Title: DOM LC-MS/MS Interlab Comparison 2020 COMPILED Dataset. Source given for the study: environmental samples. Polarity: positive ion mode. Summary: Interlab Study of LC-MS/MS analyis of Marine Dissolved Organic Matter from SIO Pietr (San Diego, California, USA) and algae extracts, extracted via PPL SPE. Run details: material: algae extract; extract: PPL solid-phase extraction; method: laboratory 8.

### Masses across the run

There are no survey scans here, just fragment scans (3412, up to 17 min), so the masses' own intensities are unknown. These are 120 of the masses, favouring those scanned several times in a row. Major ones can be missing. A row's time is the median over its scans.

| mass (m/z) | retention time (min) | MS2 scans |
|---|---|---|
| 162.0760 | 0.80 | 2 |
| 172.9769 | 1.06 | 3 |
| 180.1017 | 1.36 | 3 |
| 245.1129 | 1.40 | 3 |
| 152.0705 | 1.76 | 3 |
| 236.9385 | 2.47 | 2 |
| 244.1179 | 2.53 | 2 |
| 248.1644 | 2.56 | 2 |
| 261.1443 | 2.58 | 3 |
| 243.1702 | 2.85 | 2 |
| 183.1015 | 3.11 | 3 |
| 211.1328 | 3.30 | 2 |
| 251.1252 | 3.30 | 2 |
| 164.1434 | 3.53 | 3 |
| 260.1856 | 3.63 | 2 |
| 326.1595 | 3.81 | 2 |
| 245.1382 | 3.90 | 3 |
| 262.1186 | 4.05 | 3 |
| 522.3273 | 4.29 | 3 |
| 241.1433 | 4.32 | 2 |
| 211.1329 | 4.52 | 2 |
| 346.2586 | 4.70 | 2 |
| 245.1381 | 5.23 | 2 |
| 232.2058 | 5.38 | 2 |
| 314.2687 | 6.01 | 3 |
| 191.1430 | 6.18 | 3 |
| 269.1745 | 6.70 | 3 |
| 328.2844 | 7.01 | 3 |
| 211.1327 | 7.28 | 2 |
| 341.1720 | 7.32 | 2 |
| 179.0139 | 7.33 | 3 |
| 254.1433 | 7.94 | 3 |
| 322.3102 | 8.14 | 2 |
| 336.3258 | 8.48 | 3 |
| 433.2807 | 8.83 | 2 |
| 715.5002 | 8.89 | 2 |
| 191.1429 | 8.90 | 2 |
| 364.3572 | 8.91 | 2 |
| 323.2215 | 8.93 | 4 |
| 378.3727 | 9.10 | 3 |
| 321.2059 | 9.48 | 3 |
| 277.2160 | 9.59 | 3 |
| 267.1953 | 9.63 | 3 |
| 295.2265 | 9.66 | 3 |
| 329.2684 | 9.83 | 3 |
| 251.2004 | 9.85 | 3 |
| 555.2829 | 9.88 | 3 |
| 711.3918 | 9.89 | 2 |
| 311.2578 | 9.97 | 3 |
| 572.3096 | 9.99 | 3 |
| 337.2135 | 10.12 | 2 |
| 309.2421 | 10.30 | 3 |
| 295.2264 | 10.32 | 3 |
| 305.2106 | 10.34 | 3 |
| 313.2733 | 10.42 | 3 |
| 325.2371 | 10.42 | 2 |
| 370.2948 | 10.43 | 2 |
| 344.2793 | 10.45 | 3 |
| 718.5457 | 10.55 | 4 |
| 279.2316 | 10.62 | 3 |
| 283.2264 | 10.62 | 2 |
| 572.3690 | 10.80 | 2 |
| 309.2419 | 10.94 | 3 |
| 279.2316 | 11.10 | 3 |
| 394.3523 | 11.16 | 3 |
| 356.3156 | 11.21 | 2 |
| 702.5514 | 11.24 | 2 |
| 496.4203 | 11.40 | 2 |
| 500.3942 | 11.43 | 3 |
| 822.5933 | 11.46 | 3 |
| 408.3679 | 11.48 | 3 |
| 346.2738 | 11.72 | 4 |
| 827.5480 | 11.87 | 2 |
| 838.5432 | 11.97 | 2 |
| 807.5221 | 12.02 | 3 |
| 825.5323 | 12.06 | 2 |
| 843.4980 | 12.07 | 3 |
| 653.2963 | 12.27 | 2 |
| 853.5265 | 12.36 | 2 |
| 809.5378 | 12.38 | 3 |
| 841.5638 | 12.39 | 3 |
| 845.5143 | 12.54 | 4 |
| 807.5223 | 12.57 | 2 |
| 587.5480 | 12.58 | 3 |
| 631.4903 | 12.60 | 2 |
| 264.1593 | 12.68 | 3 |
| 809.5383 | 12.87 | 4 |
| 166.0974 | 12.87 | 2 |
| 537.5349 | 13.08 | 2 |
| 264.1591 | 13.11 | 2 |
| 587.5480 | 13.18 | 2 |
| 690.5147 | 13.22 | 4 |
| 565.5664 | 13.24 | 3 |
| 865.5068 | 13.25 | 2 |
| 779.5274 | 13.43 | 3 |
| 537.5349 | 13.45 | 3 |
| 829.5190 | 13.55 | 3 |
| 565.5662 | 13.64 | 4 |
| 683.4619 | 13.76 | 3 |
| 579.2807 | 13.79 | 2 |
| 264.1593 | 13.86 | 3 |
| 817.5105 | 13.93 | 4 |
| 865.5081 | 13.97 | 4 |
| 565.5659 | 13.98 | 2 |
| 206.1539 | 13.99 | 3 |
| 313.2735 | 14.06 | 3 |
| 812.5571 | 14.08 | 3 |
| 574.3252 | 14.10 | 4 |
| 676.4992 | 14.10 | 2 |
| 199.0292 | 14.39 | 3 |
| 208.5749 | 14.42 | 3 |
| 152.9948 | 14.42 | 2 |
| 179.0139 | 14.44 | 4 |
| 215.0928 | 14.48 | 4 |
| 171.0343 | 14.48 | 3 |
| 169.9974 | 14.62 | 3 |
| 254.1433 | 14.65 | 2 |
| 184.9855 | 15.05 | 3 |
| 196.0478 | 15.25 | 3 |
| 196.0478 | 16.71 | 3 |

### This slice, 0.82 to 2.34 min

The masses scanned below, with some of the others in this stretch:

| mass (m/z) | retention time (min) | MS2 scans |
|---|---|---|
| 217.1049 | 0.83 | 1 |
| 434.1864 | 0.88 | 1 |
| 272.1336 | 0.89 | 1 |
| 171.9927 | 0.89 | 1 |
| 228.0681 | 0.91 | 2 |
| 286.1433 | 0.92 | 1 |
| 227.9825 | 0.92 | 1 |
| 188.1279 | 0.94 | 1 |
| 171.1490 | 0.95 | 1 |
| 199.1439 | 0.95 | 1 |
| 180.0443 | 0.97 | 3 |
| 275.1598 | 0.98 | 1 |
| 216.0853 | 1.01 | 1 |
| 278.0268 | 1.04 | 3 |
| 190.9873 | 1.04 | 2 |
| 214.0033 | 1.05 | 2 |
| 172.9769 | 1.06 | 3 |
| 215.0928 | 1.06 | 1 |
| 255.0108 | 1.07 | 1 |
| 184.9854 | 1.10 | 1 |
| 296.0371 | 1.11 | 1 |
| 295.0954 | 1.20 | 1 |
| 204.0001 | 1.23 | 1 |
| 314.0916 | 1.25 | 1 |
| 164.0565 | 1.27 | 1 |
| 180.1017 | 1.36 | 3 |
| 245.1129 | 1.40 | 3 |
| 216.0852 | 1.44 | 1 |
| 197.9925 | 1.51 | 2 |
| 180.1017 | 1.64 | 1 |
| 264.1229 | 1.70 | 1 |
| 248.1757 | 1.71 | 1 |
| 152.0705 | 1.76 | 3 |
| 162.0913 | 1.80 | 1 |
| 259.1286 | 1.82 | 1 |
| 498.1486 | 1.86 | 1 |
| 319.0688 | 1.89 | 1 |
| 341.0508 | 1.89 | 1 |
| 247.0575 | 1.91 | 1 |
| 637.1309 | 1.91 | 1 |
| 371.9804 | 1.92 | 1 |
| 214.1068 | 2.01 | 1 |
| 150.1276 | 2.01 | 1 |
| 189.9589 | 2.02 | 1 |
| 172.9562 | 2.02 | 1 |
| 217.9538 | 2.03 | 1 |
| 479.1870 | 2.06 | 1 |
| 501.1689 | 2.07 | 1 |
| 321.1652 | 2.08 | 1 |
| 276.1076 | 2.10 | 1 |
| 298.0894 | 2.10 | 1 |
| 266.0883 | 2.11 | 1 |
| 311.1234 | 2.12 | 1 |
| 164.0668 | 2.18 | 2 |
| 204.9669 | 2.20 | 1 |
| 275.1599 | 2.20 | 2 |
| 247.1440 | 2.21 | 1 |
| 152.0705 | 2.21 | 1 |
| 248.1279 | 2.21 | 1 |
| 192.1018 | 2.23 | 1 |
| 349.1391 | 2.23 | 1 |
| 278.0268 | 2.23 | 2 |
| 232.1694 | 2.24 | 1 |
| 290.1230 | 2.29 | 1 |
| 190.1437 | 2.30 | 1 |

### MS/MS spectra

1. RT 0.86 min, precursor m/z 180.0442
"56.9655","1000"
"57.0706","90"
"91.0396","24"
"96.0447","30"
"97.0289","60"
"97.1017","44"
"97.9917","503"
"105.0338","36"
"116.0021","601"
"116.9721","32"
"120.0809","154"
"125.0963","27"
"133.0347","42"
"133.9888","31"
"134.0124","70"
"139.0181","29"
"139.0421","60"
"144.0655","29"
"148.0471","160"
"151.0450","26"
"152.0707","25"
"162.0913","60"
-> Probably not a sample metabolite as such: calcium adduct ion, CaC6H10N3O+.

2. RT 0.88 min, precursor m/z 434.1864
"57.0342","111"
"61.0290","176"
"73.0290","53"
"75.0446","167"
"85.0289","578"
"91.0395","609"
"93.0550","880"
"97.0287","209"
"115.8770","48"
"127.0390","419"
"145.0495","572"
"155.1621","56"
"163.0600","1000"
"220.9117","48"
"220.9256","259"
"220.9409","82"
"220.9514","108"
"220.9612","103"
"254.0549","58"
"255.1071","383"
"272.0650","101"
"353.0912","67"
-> Likely formula C15H28O13 ([M+NH4]+, ion C15H32NO13+). Likely class: Glycerolipids.
Candidates for C15H28O13 [M+NH4]+, with the chance of each: OCC(O)COC1OC(COC2OC(CO)C(O)C(O)C2O)C(O)C(O)C1O: 9% | OCC1OC(OCC(O)COC2OC(CO)C(O)C(O)C2O)C(O)C(O)C1O: 5% | 2-(D-glucopyranosyloxy)-3-hydroxypropyl D-galactopyranoside, OCC(COC1OC(CO)C(O)C(O)C1O)OC1OC(CO)C(O)C(O)C1O: 4% | not listed: 82%
Fragment ions: m/z 57.0342 C3H5O+ | m/z 61.0290 C2H5O2+ | m/z 73.0290 C3H5O2+ | m/z 75.0446 C3H7O2+ | m/z 85.0289 C4H5O2+ | m/z 91.0395 C3H7O3+ | m/z 93.0550 C3H9O3+ | m/z 97.0287 C5H5O2+ | m/z 127.0390 C6H7O3+ | m/z 145.0495 C6H9O4+ | m/z 163.0600 C6H11O5+ | m/z 255.1071 C9H19O8+ (loss of C6H13NO5)

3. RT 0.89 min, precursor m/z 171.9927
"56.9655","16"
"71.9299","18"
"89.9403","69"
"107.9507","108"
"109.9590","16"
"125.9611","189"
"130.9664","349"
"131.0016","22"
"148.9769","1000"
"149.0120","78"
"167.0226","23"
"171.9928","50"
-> Likely inorganic or metal-containing ion.

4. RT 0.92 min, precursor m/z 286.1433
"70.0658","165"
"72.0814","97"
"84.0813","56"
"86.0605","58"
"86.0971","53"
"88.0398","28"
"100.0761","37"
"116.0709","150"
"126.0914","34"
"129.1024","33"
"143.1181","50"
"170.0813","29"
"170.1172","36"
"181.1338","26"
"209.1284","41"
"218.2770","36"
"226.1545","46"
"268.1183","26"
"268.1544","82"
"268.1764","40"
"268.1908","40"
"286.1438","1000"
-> Likely formula C17H19NO3 ([M+H]+, ion C17H20NO3+). This scan alone may not settle the call.
Candidates for C17H19NO3 [M+H]+, with the chance of each: hydromorphone, CN1CCC23c4c5ccc(O)c4OC2C(=O)CCC3C1C5: 27% | COc1ccc2c3c1OC1C=C(O)C=CC31CCN(C)C2: 7% | CN1CCC23c4c5ccc(O)c4OC2C=CC(O)C3C1C5: 7% | CN1CCC23c4c5ccc(O)c4CC1C2C=CC(O)C3O5: 3% | not listed: 56%
Fragment ions: m/z 70.0658 C4H8N+ | m/z 72.0814 C4H10N+ | m/z 84.0813 C5H10N+ | m/z 86.0605 C4H8NO+ | m/z 86.0971 C5H12N+ | m/z 88.0398 C3H6NO2+ (loss of C14H14O) | m/z 100.0761 C5H10NO+ (loss of C12H10O2) | m/z 116.0709 C5H10NO2+ (loss of C12H10O) | m/z 126.0914 C7H12NO+ (loss of C10H8O2) | m/z 170.0813 C8H12NO3+ (loss of C9H8) | m/z 170.1172 C9H16NO2+ (loss of C8H4O) | m/z 286.1438 C17H20NO3+ (precursor)

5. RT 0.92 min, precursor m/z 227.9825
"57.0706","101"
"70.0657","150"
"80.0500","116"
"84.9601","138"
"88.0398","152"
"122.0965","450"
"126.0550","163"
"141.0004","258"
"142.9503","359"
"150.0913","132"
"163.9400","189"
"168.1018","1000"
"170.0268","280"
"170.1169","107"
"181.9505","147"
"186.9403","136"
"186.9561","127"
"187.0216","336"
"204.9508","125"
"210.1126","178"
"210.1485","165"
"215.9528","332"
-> Likely inorganic or metal-containing ion. This scan alone may not settle the call.

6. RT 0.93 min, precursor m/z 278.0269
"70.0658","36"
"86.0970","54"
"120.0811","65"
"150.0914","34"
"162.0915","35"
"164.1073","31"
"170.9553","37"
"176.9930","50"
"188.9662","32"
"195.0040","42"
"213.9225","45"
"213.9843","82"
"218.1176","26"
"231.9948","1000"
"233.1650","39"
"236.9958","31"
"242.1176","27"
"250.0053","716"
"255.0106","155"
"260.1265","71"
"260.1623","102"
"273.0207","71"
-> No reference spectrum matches. No confident formula.

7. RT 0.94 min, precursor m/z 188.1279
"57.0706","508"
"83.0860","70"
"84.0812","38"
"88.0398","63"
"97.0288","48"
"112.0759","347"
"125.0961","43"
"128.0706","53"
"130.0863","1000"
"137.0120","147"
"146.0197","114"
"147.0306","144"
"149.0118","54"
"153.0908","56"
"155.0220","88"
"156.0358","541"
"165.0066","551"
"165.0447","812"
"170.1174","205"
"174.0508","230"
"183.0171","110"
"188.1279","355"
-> Likely formula C9H17NO3 ([M+H]+, ion C9H18NO3+).

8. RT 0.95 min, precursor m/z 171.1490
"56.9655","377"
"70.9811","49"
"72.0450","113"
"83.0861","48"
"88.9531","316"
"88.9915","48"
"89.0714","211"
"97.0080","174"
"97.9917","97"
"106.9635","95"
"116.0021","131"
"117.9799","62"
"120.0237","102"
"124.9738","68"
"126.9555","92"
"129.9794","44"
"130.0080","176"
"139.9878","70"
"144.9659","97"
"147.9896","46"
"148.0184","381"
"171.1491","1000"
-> The ion is C9H19N2O+. This scan alone may not settle the call. Some main peaks are unassigned, so the spectrum may be mixed.

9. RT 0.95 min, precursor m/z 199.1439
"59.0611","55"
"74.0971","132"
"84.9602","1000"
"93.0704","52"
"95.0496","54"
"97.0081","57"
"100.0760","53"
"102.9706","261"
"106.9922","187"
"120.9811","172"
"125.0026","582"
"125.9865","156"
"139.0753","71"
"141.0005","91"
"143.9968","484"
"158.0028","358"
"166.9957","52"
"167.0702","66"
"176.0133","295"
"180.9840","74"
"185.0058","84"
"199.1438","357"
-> The ion is C10H19N2O2+. This scan alone may not settle the call. Some main peaks are unassigned, so the spectrum may be mixed.

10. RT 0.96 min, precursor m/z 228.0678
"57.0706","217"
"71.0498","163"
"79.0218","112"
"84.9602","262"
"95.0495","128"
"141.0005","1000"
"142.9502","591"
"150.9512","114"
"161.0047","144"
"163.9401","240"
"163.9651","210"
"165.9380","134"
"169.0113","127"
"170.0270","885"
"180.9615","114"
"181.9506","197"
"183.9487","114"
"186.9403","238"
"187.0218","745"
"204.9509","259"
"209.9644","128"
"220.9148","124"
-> Ion formula probably C10H14NO3S+. This spectrum alone may not be enough to confirm it. Some main peaks are unassigned, so the spectrum may be mixed.

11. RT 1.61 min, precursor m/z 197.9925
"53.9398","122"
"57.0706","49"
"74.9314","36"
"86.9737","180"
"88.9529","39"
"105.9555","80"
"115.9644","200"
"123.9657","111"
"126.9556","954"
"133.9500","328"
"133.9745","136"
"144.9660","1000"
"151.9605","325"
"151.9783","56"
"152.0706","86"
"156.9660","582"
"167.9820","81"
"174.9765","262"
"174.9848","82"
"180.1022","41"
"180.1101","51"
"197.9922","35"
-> Likely inorganic or metal-containing ion.

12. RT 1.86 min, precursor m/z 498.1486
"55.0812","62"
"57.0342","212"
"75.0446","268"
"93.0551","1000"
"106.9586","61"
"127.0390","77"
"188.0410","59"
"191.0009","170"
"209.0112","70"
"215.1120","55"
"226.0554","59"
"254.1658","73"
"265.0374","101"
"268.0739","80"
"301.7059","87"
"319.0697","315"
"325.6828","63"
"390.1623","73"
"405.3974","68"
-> Likely formula C15H28O15S ([M+NH4]+, ion C15H32NO15S+). Likely class: Glycerolipids.
Fragment ions: m/z 57.0342 C3H5O+ | m/z 75.0446 C3H7O2+ | m/z 93.0551 C3H9O3+ | m/z 127.0390 C6H7O3+ | m/z 188.0410 C3H10NO8+ | m/z 191.0009 C6H7O5S+ | m/z 209.0112 C6H9O6S+ | m/z 226.0554 C6H12NO8+ | m/z 319.0697 C9H19O10S+ (loss of C6H13NO5) | m/z 390.1623 C13H28NO12+ (loss of C2H4O3S)

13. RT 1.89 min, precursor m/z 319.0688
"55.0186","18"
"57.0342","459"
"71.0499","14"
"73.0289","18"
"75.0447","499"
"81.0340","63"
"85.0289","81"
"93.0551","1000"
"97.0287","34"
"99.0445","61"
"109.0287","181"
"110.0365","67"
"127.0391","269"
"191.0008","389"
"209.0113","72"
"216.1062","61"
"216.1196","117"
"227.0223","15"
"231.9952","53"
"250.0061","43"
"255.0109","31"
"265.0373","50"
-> Tentatively O=S(=O)(O)CC1OC(OCC(O)CO)C(O)C(O)C1O or a related isomer (C9H18O10S, [M+H]+). Likely class: Glycerolipids.
Candidates for C9H18O10S [M+H]+, with the chance of each: O=S(=O)(O)CC1OC(OCC(O)CO)C(O)C(O)C1O: 30% | O=S(=O)(O)CC1OC(OC(CO)CO)C(O)C(O)C1O: 12% | not listed: 58%
Fragment ions: m/z 57.0342 C3H5O+ | m/z 75.0447 C3H7O2+ | m/z 81.0340 C5H5O+ | m/z 85.0289 C4H5O2+ | m/z 93.0551 C3H9O3+ | m/z 99.0445 C5H7O2+ | m/z 109.0287 C6H5O2+ | m/z 127.0391 C6H7O3+ | m/z 191.0008 C6H7O5S+ | m/z 209.0113 C6H9O6S+ | m/z 265.0373 C9H13O7S+ (loss of 3 H2O)

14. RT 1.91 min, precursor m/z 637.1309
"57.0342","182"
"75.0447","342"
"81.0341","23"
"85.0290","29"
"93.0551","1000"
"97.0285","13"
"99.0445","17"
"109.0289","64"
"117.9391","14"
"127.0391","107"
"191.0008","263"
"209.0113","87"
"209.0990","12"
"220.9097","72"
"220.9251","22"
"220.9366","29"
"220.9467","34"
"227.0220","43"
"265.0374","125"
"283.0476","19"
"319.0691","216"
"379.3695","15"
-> Comes out with scan 13, and the two masses fit one molecule, C9H18O10S, as [M+H]+ there and [2M+H]+ here. The ion is then C18H37O20S2+.
Fragment ions: m/z 57.0342 C3H5O+ | m/z 75.0447 C3H7O2+ | m/z 93.0551 C3H9O3+ | m/z 109.0289 C6H5O2+ | m/z 127.0391 C6H7O3+ | m/z 191.0008 C6H7O5S+ | m/z 209.0113 C6H9O6S+ | m/z 227.0220 C6H11O7S+ | m/z 265.0374 C9H13O7S+ | m/z 319.0691 C9H19O10S+

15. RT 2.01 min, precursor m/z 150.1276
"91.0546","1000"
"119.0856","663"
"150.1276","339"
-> The ion is C10H16N+. Likely class: Benzene and substituted derivatives.
Fragment ions: m/z 91.0546 C7H7+ (loss of C3H9N) | m/z 119.0856 C9H11+ (loss of CH5N) | m/z 150.1276 C10H16N+ (precursor)

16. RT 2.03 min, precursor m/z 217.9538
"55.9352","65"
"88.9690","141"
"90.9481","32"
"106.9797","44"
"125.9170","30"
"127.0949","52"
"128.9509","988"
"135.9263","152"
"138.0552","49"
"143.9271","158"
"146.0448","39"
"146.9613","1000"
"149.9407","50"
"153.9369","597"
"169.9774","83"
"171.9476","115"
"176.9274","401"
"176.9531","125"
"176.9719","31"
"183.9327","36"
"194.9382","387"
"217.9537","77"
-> Likely inorganic or metal-containing ion.

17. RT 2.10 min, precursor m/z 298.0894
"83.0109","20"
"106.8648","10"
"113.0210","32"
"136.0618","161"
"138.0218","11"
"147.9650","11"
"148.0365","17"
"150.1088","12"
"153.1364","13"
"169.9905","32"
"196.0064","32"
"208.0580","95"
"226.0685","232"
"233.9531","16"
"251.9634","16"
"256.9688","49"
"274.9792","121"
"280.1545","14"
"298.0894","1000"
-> Likely formula C11H17NO7 ([M+Na]+, ion C11H17NNaO7+).

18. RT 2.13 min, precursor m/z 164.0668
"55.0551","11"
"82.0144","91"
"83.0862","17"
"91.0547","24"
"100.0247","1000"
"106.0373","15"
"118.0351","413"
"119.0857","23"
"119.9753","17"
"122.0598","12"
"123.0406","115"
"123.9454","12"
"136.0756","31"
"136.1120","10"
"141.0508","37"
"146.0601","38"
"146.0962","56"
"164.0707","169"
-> Probably not a sample metabolite as such: magnesium adduct ion, MgC6H10N3O+.

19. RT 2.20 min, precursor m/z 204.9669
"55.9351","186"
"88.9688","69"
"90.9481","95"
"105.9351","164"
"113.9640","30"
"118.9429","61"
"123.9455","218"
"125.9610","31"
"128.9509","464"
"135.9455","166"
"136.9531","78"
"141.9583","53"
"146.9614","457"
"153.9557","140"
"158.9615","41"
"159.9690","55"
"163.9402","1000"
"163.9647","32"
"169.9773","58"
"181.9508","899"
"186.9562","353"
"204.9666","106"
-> Likely inorganic or metal-containing ion.

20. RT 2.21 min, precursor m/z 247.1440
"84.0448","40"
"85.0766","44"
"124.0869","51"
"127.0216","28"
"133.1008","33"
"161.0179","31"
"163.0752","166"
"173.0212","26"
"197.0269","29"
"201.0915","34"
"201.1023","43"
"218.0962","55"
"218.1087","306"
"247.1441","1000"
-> Ion formula probably C14H19N2O2+. Another ion of the same compound would help confirm this.

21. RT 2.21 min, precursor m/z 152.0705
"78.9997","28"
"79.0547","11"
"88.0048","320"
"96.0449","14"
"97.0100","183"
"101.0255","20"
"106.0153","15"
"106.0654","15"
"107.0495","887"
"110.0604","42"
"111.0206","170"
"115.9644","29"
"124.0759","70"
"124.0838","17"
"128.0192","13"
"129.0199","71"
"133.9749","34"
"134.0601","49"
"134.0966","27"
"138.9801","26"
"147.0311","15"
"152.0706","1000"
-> Ion formula probably C8H10NO2+.
Fragment ions: m/z 107.0495 C7H7O+ (loss of CH3NO) | m/z 110.0604 C6H8NO+ (loss of C2H2O) | m/z 124.0759 C7H10NO+ (loss of CO) | m/z 134.0601 C8H8NO+ (loss of H2O) | m/z 152.0706 C8H10NO2+ (precursor)

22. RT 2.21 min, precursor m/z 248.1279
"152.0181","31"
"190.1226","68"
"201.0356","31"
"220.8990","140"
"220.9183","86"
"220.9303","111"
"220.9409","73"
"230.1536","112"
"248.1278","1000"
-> The ion is C14H18NO3+. This scan alone may not settle the call.

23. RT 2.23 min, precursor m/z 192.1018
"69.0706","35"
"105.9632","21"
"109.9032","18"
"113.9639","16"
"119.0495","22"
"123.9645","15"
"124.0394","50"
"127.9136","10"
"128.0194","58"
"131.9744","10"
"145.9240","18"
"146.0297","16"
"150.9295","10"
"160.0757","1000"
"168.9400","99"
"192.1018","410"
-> The ion is C11H14NO2+.
Fragment ions: m/z 124.0394 C6H6NO2+ (loss of C5H8) | m/z 160.0757 C10H10NO+ (loss of CH4O) | m/z 192.1018 C11H14NO2+ (precursor)

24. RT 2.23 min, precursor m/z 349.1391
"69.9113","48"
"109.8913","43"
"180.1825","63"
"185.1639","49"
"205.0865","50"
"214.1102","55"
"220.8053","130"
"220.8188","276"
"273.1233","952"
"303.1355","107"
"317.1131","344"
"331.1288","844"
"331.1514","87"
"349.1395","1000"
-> Ion formula probably C17H21N2O6+.
Fragment ions: m/z 205.0865 C12H13O3+ (loss of C5H8N2O3) | m/z 273.1233 C15H17N2O3+ (loss of C2H4O3) | m/z 317.1131 C16H17N2O5+ (loss of CH4O) | m/z 331.1288 C17H19N2O5+ (loss of H2O) | m/z 349.1395 C17H21N2O6+ (precursor)

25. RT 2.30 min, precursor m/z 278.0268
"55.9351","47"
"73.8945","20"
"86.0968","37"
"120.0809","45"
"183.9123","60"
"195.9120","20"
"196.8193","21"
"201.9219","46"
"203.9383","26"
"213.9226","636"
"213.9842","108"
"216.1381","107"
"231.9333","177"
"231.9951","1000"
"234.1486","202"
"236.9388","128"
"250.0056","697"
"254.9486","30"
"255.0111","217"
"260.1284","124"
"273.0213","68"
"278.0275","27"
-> Likely metal adduct ion.

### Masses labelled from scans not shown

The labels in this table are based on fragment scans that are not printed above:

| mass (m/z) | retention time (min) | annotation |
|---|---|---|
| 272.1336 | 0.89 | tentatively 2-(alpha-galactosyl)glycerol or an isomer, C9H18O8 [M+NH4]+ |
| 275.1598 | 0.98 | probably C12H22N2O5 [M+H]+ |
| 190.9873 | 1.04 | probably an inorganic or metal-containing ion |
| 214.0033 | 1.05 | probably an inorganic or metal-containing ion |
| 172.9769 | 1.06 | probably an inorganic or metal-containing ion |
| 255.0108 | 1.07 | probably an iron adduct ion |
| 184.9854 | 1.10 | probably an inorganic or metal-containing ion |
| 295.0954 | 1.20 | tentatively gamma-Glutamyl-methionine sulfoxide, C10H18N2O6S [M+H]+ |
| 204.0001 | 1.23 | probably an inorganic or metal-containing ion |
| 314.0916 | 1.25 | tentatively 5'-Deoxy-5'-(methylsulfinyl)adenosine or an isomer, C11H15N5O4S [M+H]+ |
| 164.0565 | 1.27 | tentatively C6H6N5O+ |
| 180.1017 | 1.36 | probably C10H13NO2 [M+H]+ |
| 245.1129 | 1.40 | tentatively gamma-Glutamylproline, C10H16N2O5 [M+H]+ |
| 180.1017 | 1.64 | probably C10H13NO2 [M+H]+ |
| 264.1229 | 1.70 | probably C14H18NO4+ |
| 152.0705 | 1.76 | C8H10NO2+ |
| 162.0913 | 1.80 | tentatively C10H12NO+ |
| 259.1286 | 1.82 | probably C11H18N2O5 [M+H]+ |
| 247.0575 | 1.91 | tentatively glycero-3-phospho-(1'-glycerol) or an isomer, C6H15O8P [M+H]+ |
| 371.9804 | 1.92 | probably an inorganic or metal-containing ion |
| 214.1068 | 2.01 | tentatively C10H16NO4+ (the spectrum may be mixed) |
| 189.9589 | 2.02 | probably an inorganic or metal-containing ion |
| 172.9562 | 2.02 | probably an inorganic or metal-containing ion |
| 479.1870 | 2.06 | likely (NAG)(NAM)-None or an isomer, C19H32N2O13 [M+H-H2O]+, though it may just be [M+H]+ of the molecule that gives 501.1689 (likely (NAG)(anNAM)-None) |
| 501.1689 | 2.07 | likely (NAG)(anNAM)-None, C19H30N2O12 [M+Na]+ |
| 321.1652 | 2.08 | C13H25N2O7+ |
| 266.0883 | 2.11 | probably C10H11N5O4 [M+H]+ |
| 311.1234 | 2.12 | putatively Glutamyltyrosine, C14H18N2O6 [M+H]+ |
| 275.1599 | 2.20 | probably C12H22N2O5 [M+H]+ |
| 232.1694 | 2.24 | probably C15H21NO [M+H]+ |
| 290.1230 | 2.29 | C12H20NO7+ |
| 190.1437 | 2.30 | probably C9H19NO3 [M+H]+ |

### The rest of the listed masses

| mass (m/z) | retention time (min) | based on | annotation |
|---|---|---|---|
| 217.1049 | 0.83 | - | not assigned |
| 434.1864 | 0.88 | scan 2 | probably C15H28O13 [M+NH4]+ |
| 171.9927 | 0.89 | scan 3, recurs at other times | probably an inorganic or metal-containing ion (perhaps background, or a peak's tail) |
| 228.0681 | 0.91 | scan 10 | tentatively C10H14NO3S+ (the spectrum may be mixed) |
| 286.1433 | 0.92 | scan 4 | probably C17H19NO3 [M+H]+ |
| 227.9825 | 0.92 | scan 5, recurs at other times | probably an inorganic or metal-containing ion (perhaps background, or a peak's tail) |
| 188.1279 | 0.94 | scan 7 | probably C9H17NO3 [M+H]+ |
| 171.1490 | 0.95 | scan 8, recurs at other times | probably C9H19N2O+ (the spectrum may be mixed) (perhaps background, or a peak's tail) |
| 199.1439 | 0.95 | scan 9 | probably C10H19N2O2+ (the spectrum may be mixed) |
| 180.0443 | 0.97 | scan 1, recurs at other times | probably a calcium adduct ion (perhaps background, or a peak's tail) |
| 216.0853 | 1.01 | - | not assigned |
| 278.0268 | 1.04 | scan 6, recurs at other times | not assigned (perhaps background, or a peak's tail) |
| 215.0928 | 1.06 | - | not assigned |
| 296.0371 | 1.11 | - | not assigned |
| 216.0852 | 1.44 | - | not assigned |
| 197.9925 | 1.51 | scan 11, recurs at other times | probably an inorganic or metal-containing ion (perhaps background, or a peak's tail) |
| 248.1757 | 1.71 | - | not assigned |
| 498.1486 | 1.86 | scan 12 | probably C15H28O15S [M+NH4]+ |
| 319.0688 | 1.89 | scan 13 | tentatively O=S(=O)(O)CC1OC(OCC(O)CO)C(O)C(O)C1O or an isomer, C9H18O10S [M+H]+ |
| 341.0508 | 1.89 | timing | probably [M+Na]+ of the molecule that gives 319.0688 (tentatively O=S(=O)(O)CC1OC(OCC(O)CO)C(O)C(O)C1O or an isomer) |
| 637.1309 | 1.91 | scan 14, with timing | probably [2M+H]+ of the molecule that gives 319.0688 (tentatively O=S(=O)(O)CC1OC(OCC(O)CO)C(O)C(O)C1O or an isomer) |
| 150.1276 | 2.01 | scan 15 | C10H16N+ |
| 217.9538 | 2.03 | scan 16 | probably an inorganic or metal-containing ion |
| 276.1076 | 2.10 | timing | probably [M+H]+ of the molecule that gives 298.0894 (C11H17NO7) |
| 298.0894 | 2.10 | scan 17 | probably C11H17NO7 [M+Na]+ |
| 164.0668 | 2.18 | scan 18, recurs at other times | probably a magnesium adduct ion (perhaps background, or a peak's tail) |
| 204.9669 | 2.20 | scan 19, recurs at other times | probably an inorganic or metal-containing ion (perhaps background, or a peak's tail) |
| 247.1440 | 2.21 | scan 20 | tentatively C14H19N2O2+ |
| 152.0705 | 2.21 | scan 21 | tentatively C8H10NO2+ |
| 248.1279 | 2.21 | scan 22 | probably C14H18NO3+ |
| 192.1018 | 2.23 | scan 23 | C11H14NO2+ |
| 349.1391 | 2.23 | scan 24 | tentatively C17H21N2O6+ |
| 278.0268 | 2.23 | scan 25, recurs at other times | probably a metal adduct ion (perhaps background, or a peak's tail) |

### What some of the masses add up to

- At 1.89 min, 3 masses probably come from one molecule, tentatively O=S(=O)(O)CC1OC(OCC(O)CO)C(O)C(O)C1O or an isomer (C9H18O10S): 319.0688 [M+H]+, 341.0508 [M+Na]+ and 637.1309 [2M+H]+.
- At 2.10 min, 2 masses probably come from one molecule, C11H17NO7: 298.0894 [M+Na]+ and 276.1076 [M+H]+.